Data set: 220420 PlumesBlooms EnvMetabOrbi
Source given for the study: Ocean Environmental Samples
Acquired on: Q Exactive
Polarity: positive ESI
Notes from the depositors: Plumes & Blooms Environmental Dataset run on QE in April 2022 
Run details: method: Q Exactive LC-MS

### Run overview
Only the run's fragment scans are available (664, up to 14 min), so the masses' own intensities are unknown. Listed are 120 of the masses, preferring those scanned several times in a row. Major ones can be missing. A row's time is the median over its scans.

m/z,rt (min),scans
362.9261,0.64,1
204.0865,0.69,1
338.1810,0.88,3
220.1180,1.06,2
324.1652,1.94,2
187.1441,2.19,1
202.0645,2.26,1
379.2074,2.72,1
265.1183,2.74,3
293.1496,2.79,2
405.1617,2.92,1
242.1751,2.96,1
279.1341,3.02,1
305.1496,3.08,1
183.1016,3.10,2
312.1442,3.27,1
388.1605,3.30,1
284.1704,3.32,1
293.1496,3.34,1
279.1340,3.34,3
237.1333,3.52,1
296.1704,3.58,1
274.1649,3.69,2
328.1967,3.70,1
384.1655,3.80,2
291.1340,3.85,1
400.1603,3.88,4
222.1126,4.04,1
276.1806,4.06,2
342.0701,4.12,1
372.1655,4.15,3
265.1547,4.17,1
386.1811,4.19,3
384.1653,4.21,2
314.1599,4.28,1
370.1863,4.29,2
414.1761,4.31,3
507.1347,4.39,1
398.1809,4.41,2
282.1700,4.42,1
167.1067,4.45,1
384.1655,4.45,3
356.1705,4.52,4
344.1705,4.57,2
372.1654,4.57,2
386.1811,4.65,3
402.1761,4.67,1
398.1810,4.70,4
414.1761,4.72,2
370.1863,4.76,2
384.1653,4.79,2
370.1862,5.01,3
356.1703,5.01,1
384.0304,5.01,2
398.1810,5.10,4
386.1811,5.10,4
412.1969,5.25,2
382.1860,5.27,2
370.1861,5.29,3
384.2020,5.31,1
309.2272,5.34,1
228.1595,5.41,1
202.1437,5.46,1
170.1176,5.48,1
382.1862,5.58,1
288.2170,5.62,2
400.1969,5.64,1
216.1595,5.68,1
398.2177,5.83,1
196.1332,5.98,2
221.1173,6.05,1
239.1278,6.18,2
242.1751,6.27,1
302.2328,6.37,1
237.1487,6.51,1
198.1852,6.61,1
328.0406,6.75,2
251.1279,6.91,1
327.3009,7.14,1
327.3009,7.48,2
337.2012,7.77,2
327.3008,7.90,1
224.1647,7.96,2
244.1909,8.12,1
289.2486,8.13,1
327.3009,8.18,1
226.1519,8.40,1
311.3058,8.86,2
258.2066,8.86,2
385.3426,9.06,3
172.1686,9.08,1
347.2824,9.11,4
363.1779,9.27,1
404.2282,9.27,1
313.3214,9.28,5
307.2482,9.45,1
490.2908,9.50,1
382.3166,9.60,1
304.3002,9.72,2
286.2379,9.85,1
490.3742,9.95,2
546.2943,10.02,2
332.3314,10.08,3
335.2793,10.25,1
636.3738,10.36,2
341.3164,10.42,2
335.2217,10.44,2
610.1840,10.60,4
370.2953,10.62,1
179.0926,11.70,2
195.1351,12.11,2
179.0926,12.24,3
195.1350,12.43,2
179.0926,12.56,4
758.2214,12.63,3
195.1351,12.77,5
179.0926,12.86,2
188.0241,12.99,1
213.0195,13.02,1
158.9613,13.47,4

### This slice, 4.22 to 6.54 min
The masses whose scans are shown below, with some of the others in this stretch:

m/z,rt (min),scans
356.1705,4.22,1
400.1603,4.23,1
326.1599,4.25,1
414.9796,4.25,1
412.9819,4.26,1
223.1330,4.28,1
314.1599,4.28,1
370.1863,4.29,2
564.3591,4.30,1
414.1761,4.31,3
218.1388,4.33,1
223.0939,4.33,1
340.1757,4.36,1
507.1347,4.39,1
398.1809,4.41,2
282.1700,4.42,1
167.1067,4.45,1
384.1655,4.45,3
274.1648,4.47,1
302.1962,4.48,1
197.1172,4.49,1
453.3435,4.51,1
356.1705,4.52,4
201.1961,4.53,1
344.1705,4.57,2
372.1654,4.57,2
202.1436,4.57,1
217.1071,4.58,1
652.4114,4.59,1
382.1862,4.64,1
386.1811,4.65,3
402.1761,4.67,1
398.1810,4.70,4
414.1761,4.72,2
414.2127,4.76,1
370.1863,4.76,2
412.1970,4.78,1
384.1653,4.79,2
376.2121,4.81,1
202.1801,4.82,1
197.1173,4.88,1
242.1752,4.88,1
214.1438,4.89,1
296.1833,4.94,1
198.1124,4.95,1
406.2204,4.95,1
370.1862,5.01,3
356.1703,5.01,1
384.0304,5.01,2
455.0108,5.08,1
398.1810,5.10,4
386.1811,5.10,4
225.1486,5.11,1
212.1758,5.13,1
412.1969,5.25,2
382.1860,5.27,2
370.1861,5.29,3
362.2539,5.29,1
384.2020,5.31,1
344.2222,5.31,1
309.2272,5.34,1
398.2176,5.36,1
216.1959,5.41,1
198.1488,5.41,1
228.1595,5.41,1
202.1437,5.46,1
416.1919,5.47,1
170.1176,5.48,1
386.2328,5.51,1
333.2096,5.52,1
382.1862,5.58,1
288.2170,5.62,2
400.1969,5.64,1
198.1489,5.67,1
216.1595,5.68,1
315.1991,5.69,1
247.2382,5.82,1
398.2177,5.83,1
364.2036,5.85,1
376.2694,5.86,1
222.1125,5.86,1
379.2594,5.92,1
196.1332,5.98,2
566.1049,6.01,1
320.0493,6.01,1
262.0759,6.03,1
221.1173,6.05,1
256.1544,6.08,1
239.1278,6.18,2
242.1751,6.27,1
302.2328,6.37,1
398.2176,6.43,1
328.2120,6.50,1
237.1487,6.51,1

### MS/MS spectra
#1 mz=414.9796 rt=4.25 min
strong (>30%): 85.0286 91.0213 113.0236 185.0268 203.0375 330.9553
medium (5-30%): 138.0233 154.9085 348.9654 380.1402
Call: Low-mass fragments fit 113.0236 C5H5O3+, 85.0286 C4H5O2+.

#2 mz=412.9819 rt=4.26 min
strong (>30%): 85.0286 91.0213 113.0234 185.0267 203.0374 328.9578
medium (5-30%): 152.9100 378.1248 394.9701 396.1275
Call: Likely metal adduct ion.

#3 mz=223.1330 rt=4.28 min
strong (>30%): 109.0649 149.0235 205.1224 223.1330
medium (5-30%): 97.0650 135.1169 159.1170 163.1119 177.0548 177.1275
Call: Ion formula C13H19O3+; adduct and structure open.
Annotated peaks:
m/z 97.0650 C6H9O+
m/z 109.0649 C7H9O+
m/z 135.1169 C10H15+
m/z 159.1170 C12H15+
m/z 163.1119 C11H15O+
m/z 177.1275 C12H17O+
m/z 205.1224 C13H17O2+
m/z 223.1330 C13H19O3+ (precursor)

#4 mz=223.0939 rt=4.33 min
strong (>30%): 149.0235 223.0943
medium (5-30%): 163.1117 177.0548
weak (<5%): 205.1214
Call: Ion formula C10H16NaO4+; adduct and structure open. Another ion of the same compound would help confirm this. Some main peaks are unassigned, so the spectrum may be mixed.

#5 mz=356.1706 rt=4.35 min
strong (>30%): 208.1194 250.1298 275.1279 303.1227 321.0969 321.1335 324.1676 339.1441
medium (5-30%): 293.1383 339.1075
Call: C17H26NO7+; most likely C17H22O7 as [M+NH4]+. No structure assigned.
Annotated peaks:
m/z 275.1279 C16H19O4+
m/z 293.1383 C16H21O5+
m/z 303.1227 C17H19O5+
m/z 321.1335 C17H21O6+
m/z 339.1441 C17H23O7+

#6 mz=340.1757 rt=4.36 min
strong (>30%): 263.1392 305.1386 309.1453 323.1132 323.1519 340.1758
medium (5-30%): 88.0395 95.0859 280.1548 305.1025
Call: Ion formula C17H26NO6+; adduct and structure open.

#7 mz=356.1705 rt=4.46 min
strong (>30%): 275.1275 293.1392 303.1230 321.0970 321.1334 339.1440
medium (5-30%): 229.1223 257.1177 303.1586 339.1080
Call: C17H26NO7+; most likely C17H22O7 as [M+NH4]+. No structure assigned.
Annotated peaks:
m/z 229.1223 C15H17O2+
m/z 257.1177 C16H17O3+
m/z 275.1275 C16H19O4+
m/z 293.1392 C16H21O5+
m/z 303.1230 C17H19O5+
m/z 321.1334 C17H21O6+
m/z 339.1440 C17H23O7+

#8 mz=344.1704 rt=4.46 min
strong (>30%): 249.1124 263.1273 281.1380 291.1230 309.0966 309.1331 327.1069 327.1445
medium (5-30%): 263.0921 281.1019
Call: C16H26NO7+; most likely C16H22O7 as [M+NH4]+. No structure assigned.
Annotated peaks:
m/z 249.1124 C14H17O4+
m/z 263.0921 C14H15O5+
m/z 263.1273 C15H19O4+
m/z 281.1019 C14H17O6+
m/z 281.1380 C15H21O5+
m/z 291.1230 C16H19O5+
m/z 309.1331 C16H21O6+
m/z 327.1445 C16H23O7+

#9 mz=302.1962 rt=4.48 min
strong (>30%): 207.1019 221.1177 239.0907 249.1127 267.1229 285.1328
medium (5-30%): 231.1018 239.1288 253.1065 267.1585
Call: C15H28NO5+; most likely C15H24O5 as [M+NH4]+. No structure assigned.

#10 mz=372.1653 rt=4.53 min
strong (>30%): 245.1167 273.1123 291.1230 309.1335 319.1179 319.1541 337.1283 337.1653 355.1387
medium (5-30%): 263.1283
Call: C17H26NO8+; most likely C17H22O8 as [M+NH4]+. No structure assigned.
Annotated peaks:
m/z 245.1167 C15H17O3+
m/z 263.1283 C15H19O4+
m/z 273.1123 C16H17O4+
m/z 291.1230 C16H19O5+
m/z 309.1335 C16H21O6+
m/z 319.1179 C17H19O6+
m/z 337.1283 C17H21O7+
m/z 355.1387 C17H23O8+

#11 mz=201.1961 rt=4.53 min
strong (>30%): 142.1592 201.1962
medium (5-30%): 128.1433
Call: C11H25N2O+; most likely C11H24N2O as [M+H]+. No structure assigned.
Annotated peaks:
m/z 128.1433 C8H18N+
m/z 142.1592 C9H20N+
m/z 201.1962 C11H25N2O+ (precursor)
Possible structures for C11H24N2O [M+H]+ (probability):
9% 3-(heptylamino)butanamide, CCCCCCCNC(C)CC(N)=O
3% 3-(octylamino)propanamide, CCCCCCCCNCCC(N)=O (in silico)
88% not listed

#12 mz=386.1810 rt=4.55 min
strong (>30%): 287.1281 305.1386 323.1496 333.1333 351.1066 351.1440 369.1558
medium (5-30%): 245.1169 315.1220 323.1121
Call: C18H28NO8+; most likely C18H24O8 as [M+NH4]+. No structure assigned.
Annotated peaks:
m/z 245.1169 C15H17O3+
m/z 287.1281 C17H19O4+
m/z 305.1386 C17H21O5+
m/z 315.1220 C18H19O5+
m/z 323.1121 C16H19O7+
m/z 323.1496 C17H23O6+
m/z 333.1333 C18H21O6+
m/z 351.1440 C18H23O7+
m/z 369.1558 C18H25O8+

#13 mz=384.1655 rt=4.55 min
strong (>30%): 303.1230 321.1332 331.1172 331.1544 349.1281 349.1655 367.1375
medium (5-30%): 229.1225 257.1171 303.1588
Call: C18H26NO8+; most likely C18H22O8 as [M+NH4]+. No structure assigned.
Annotated peaks:
m/z 229.1225 C15H17O2+
m/z 257.1171 C16H17O3+
m/z 303.1230 C17H19O5+
m/z 321.1332 C17H21O6+
m/z 331.1172 C18H19O6+
m/z 349.1281 C18H21O7+

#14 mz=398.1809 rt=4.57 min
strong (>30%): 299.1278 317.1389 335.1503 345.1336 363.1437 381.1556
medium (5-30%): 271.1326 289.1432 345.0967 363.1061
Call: C19H28NO8+; most likely C19H24O8 as [M+NH4]+. No structure assigned.
Annotated peaks:
m/z 271.1326 C17H19O3+
m/z 289.1432 C17H21O4+
m/z 299.1278 C18H19O4+
m/z 317.1389 C18H21O5+
m/z 335.1503 C18H23O6+
m/z 345.1336 C19H21O6+
m/z 363.1437 C19H23O7+
m/z 381.1556 C19H25O8+

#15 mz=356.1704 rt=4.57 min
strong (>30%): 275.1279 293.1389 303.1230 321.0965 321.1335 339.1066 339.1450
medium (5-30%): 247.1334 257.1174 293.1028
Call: C17H26NO7+; most likely C17H22O7 as [M+NH4]+. No structure assigned.
Annotated peaks:
m/z 247.1334 C15H19O3+
m/z 257.1174 C16H17O3+
m/z 275.1279 C16H19O4+
m/z 293.1028 C15H17O6+
m/z 293.1389 C16H21O5+
m/z 303.1230 C17H19O5+
m/z 321.1335 C17H21O6+
m/z 339.1450 C17H23O7+

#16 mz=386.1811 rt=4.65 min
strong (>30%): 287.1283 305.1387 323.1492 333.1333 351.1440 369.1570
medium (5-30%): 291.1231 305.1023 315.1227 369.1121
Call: C18H28NO8+; most likely C18H24O8 as [M+NH4]+. No structure assigned.
Annotated peaks:
m/z 287.1283 C17H19O4+
m/z 291.1231 C16H19O5+
m/z 305.1023 C16H17O6+
m/z 305.1387 C17H21O5+
m/z 315.1227 C18H19O5+
m/z 323.1492 C17H23O6+
m/z 333.1333 C18H21O6+
m/z 351.1440 C18H23O7+

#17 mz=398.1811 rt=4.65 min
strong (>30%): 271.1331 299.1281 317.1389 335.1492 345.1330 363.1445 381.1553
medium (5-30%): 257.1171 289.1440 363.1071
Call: C19H28NO8+; most likely C19H24O8 as [M+NH4]+. No structure assigned.
Annotated peaks:
m/z 257.1171 C16H17O3+
m/z 271.1331 C17H19O3+
m/z 289.1440 C17H21O4+
m/z 299.1281 C18H19O4+
m/z 317.1389 C18H21O5+
m/z 335.1492 C18H23O6+
m/z 345.1330 C19H21O6+
m/z 363.1445 C19H23O7+
m/z 381.1553 C19H25O8+

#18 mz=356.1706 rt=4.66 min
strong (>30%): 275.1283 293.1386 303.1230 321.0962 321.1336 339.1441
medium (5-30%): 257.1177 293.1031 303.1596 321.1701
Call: Ion formula C17H26NO7+; adduct and structure open.
Annotated peaks:
m/z 257.1177 C16H17O3+
m/z 275.1283 C16H19O4+
m/z 293.1031 C15H17O6+
m/z 293.1386 C16H21O5+
m/z 303.1230 C17H19O5+
m/z 321.1336 C17H21O6+
m/z 339.1441 C17H23O7+

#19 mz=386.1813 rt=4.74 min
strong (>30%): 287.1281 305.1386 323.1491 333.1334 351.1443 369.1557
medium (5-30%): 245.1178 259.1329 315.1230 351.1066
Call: C18H28NO8+; most likely C18H24O8 as [M+NH4]+. No structure assigned.
Annotated peaks:
m/z 245.1178 C15H17O3+
m/z 259.1329 C16H19O3+
m/z 287.1281 C17H19O4+
m/z 305.1386 C17H21O5+
m/z 315.1230 C18H19O5+
m/z 323.1491 C17H23O6+
m/z 333.1334 C18H21O6+
m/z 351.1443 C18H23O7+
m/z 369.1557 C18H25O8+

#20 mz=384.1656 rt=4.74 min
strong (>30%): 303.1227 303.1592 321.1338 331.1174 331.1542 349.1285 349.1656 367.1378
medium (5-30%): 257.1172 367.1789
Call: C18H26NO8+; most likely C18H22O8 as [M+NH4]+. No structure assigned.
Annotated peaks:
m/z 257.1172 C16H17O3+
m/z 303.1227 C17H19O5+
m/z 321.1338 C17H21O6+
m/z 331.1174 C18H19O6+
m/z 349.1285 C18H21O7+

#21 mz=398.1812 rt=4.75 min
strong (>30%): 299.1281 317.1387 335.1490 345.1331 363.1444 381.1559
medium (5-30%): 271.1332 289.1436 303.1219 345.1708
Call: C19H28NO8+; most likely C19H24O8 as [M+NH4]+. No structure assigned.
Annotated peaks:
m/z 271.1332 C17H19O3+
m/z 289.1436 C17H21O4+
m/z 299.1281 C18H19O4+
m/z 317.1387 C18H21O5+
m/z 335.1490 C18H23O6+
m/z 345.1331 C19H21O6+
m/z 363.1444 C19H23O7+
m/z 381.1559 C19H25O8+

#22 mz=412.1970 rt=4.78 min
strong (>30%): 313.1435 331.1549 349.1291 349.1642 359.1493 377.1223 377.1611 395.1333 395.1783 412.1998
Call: C20H30NO8+; most likely C20H26O8 as [M+NH4]+. No structure assigned.
Annotated peaks:
m/z 313.1435 C19H21O4+
m/z 331.1549 C19H23O5+
m/z 349.1291 C18H21O7+
m/z 349.1642 C19H25O6+
m/z 359.1493 C20H23O6+
m/z 412.1998 C20H30NO8+ (precursor)

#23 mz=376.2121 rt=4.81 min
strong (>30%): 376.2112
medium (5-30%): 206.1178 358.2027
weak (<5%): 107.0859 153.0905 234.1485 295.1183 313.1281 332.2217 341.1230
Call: C21H30NO5+; most likely C21H29NO5 as [M+H]+. No structure assigned.
Annotated peaks:
m/z 107.0859 C8H11+
m/z 153.0905 C9H13O2+
m/z 206.1178 C12H16NO2+
m/z 234.1485 C14H20NO2+
m/z 332.2217 C20H30NO3+
m/z 358.2027 C21H28NO4+
m/z 376.2112 C21H30NO5+ (precursor)

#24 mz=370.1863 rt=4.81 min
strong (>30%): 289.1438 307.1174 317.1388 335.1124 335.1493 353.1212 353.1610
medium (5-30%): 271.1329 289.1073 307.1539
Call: C18H28NO7+; most likely C18H24O7 as [M+NH4]+. No structure assigned.
Annotated peaks:
m/z 271.1329 C17H19O3+
m/z 289.1073 C16H17O5+
m/z 289.1438 C17H21O4+
m/z 307.1174 C16H19O6+
m/z 307.1539 C17H23O5+
m/z 317.1388 C18H21O5+
m/z 335.1493 C18H23O6+

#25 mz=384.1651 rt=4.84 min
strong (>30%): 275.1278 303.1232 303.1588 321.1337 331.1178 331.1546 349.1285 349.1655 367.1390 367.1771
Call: C18H26NO8+; most likely C18H22O8 as [M+NH4]+. No structure assigned.
Annotated peaks:
m/z 275.1278 C16H19O4+
m/z 303.1232 C17H19O5+
m/z 321.1337 C17H21O6+
m/z 331.1178 C18H19O6+
m/z 349.1285 C18H21O7+
m/z 367.1390 C18H23O8+

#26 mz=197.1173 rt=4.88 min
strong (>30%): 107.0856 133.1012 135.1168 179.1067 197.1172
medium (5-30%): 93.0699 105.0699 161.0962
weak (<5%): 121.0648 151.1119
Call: C11H16O3, seen as [M+H]+. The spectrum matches Loliolide, CC1(C)CC(O)CC2(C)OC(=O)C=C12 (MSI level 2).
Annotated peaks:
m/z 93.0699 C7H9+
m/z 105.0699 C8H9+
m/z 107.0856 C8H11+
m/z 121.0648 C8H9O+
m/z 133.1012 C10H13+
m/z 135.1168 C10H15+
m/z 151.1119 C10H15O+
m/z 161.0962 C11H13O+
m/z 179.1067 C11H15O2+
m/z 197.1172 C11H17O3+ (precursor)

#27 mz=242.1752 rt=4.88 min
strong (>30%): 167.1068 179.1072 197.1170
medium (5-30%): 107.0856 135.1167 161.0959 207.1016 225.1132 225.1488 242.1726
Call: C13H24NO3+; most likely C13H20O3 as [M+NH4]+. No structure assigned.
Annotated peaks:
m/z 107.0856 C8H11+
m/z 135.1167 C10H15+
m/z 161.0959 C11H13O+
m/z 167.1068 C10H15O2+
m/z 179.1072 C11H15O2+
m/z 197.1170 C11H17O3+
m/z 225.1488 C13H21O3+
m/z 242.1726 C13H24NO3+ (precursor)

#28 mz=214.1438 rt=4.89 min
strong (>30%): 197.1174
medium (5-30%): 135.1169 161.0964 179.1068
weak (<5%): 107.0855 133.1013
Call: Appears at about the same time as scan 26, and the two masses fit one molecule, C11H16O3, as [M+H]+ there and [M+NH4]+ here. [M+NH4]+ of C11H16O3, probably Loliolide, CC1(C)CC(O)CC2(C)OC(=O)C=C12.
Annotated peaks:
m/z 107.0855 C8H11+
m/z 133.1013 C10H13+
m/z 135.1169 C10H15+
m/z 161.0964 C11H13O+
m/z 179.1068 C11H15O2+
m/z 197.1174 C11H17O3+
Possible structures for C11H16O3 [M+NH4]+ (probability):
77% Loliolide, CC1(C)CC(O)CC2(C)OC(=O)C=C12
7% 8-hydroxy-5,5-dimethyl-4-oxatricyclo[5.2.1.02,6]decan-3-one, CC1(C)OC(=O)C2C3CC(O)C(C3)C21
16% not listed

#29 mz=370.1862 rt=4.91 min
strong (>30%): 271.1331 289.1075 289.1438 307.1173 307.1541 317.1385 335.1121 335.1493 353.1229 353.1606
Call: C18H28NO7+; most likely C18H24O7 as [M+NH4]+. No structure assigned.
Annotated peaks:
m/z 271.1331 C17H19O3+
m/z 289.1075 C16H17O5+
m/z 289.1438 C17H21O4+
m/z 307.1173 C16H19O6+
m/z 307.1541 C17H23O5+
m/z 317.1385 C18H21O5+
m/z 335.1493 C18H23O6+
m/z 353.1606 C18H25O7+

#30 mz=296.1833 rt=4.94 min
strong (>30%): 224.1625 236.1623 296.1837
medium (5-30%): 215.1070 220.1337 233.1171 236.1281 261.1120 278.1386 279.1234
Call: C14H27NNaO4+; most likely C14H27NO4 as [M+Na]+. No structure assigned.
Annotated peaks:
m/z 224.1625 C11H23NNaO2+
m/z 236.1623 C12H23NNaO2+
m/z 296.1837 C14H27NNaO4+ (precursor)

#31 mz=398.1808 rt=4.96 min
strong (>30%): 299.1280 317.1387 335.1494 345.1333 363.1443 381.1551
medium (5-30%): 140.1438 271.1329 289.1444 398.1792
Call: Ion formula C19H28NO8+; adduct and structure open.
Annotated peaks:
m/z 271.1329 C17H19O3+
m/z 289.1444 C17H21O4+
m/z 299.1280 C18H19O4+
m/z 317.1387 C18H21O5+
m/z 335.1494 C18H23O6+
m/z 345.1333 C19H21O6+
m/z 363.1443 C19H23O7+
m/z 381.1551 C19H25O8+
m/z 398.1792 C19H28NO8+ (precursor)

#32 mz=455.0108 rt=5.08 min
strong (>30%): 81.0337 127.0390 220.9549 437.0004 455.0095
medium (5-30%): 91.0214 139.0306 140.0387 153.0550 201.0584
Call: Losses from the precursor: H2O to 437.0004. Low-mass fragments fit 153.0550 C8H9O3+, 127.0390 C6H7O3+, 81.0337 C5H5O+.

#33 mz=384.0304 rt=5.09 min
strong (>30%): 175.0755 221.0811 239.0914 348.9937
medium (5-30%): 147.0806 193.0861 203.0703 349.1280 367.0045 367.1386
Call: Candidate ion formulas, none certain: C16H15ClNO6S+ 0.35. Losses from the precursor: NH3 to 367.0045, H2O + NH3 to 348.9937.

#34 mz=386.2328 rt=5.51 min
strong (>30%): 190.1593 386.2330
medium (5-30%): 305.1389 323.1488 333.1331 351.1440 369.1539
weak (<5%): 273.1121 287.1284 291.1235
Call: Candidate ion formulas, none certain: C23H32NO4+ 0.15.

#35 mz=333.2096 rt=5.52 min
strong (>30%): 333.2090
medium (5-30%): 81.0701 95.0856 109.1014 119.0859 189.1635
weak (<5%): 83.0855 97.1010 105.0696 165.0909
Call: Candidate ion formulas, none certain: C17H33O4S+ 0.82; C20H30ClN2+ 0.08. If right, neutral C17H32O4S, [M+H]+. If C17H33O4S+: peaks explained: 189.1635 C14H21+, 165.0909 C10H13O2+, 119.0859 C9H11+, 109.1014 C8H13+, 105.0696 C8H9+, 97.1010 C7H13+, 95.0856 C7H11+, 83.0855 C6H11+, 81.0701 C6H9+.

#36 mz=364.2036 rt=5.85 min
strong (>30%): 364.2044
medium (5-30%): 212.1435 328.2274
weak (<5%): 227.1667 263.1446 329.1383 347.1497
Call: Candidate ion formulas, none certain: C21H31ClNO2+ 0.22. Losses from the precursor: HCl to 328.2274.

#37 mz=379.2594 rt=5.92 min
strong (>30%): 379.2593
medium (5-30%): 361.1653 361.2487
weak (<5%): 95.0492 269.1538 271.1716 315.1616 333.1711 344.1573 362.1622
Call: Best ion formula, uncertain: C21H35N2O4+.
Annotated peaks:
m/z 95.0492 C6H7O+
m/z 269.1538 C18H21O2+
m/z 361.2487 C21H33N2O3+
m/z 379.2593 C21H35N2O4+ (precursor)

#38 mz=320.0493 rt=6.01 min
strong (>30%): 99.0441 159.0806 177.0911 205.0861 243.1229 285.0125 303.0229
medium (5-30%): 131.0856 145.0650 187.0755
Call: Best ion formula, uncertain: C12H19BrNO4+.
Annotated peaks:
m/z 99.0441 C5H7O2+
m/z 131.0856 C10H11+
m/z 145.0650 C10H9O+
m/z 159.0806 C11H11O+
m/z 177.0911 C11H13O2+
m/z 285.0125 C12H14BrO3+
m/z 303.0229 C12H16BrO4+

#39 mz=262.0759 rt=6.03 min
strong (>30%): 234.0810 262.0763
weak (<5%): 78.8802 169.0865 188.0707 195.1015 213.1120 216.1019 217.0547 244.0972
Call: Losses from the precursor: CO to 234.0810, CH3NO to 217.0547. Low-mass fragments fit 169.0865 C9H13O3+.

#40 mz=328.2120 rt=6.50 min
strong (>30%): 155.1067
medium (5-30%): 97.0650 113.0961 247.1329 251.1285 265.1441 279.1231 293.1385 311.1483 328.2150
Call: Best ion formula, uncertain: C17H30NO5+.
Annotated peaks:
m/z 97.0650 C6H9O+
m/z 113.0961 C7H13O+
m/z 155.1067 C9H15O2+
m/z 247.1329 C15H19O3+
m/z 251.1285 C14H19O4+
m/z 265.1441 C15H21O4+
m/z 328.2150 C17H30NO5+ (precursor)

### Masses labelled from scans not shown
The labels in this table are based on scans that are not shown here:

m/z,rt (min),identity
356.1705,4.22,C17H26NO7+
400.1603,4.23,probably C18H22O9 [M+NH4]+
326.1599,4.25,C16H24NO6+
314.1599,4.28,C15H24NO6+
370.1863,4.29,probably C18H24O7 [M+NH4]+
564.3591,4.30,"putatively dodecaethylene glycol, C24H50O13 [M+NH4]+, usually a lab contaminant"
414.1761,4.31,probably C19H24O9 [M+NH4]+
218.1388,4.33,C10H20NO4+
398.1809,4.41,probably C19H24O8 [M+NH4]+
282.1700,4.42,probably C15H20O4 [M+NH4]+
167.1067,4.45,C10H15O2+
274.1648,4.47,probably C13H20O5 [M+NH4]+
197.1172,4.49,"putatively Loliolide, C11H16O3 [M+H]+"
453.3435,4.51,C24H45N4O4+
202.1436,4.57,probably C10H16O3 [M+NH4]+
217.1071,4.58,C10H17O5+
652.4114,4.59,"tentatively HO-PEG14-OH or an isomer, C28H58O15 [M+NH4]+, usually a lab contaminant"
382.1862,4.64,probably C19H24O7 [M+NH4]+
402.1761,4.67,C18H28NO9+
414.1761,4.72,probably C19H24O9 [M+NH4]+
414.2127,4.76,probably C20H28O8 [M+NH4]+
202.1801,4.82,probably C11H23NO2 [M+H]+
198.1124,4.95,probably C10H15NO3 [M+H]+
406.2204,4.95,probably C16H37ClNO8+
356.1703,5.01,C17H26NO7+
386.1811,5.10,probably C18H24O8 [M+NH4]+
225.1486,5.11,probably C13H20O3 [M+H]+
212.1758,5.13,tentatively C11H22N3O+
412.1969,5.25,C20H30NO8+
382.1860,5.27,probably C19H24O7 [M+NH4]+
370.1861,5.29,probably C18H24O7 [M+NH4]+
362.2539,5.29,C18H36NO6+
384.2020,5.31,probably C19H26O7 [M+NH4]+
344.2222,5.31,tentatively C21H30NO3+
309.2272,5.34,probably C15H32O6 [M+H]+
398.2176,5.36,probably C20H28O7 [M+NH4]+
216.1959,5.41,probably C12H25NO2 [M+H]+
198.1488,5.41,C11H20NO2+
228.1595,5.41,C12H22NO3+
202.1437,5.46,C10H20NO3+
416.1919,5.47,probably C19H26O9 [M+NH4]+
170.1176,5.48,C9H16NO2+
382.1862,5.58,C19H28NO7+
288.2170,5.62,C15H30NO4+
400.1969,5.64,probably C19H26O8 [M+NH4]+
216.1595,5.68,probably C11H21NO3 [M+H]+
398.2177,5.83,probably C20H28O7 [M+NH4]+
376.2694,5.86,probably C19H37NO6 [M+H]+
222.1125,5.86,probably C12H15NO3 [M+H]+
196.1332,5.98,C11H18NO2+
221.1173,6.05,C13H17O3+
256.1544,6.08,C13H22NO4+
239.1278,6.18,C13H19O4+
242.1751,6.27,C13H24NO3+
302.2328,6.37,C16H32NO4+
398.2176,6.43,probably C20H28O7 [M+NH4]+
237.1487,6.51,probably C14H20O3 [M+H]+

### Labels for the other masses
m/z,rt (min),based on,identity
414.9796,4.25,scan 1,unknown
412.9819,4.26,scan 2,probably a metal adduct ion
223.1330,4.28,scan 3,C13H19O3+
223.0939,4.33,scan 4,probably C10H16NaO4+ (the spectrum may be mixed)
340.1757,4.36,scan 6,probably C17H26NO6+
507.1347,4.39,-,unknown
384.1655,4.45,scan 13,probably C18H22O8 [M+NH4]+
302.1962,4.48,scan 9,probably C15H24O5 [M+NH4]+
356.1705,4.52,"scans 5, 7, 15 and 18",probably C17H22O7 [M+NH4]+
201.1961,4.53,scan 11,probably C11H24N2O [M+H]+
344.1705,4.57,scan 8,probably C16H22O7 [M+NH4]+
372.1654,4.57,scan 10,probably C17H22O8 [M+NH4]+
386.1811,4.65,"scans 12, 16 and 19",probably C18H24O8 [M+NH4]+
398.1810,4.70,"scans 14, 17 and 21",probably C19H24O8 [M+NH4]+
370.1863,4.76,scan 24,probably C18H24O7 [M+NH4]+
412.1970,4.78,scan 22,probably C20H26O8 [M+NH4]+
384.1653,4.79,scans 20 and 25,probably C18H22O8 [M+NH4]+
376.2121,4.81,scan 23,probably C21H29NO5 [M+H]+
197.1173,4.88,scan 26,"putatively Loliolide, C11H16O3 [M+H]+"
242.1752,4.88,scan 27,probably C13H20O3 [M+NH4]+
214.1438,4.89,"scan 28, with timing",probably [M+NH4]+ of the molecule that gives 197.1173 (putatively Loliolide)
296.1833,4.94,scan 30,probably C14H27NO4 [M+Na]+
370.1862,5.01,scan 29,probably C18H24O7 [M+NH4]+
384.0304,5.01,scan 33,unknown
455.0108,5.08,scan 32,unknown
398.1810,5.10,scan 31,C19H28NO8+
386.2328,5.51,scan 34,unknown
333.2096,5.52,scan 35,unknown
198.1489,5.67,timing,probably [M+H-H2O]+ of the molecule that gives 216.1595 (C11H21NO3)
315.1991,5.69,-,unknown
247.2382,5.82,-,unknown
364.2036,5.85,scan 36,unknown
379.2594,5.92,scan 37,tentatively C21H35N2O4+
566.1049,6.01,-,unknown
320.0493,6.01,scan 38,tentatively C12H19BrNO4+
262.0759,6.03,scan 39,unknown
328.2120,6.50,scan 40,tentatively C17H30NO5+

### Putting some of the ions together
- At 4.88 min, 2 masses probably come from one molecule, putatively Loliolide (C11H16O3): 197.1173 [M+H]+ and 214.1438 [M+NH4]+.
- At 5.68 min, 2 masses probably come from one molecule, C11H21NO3: 216.1595 [M+H]+ and 198.1489 [M+H-H2O]+.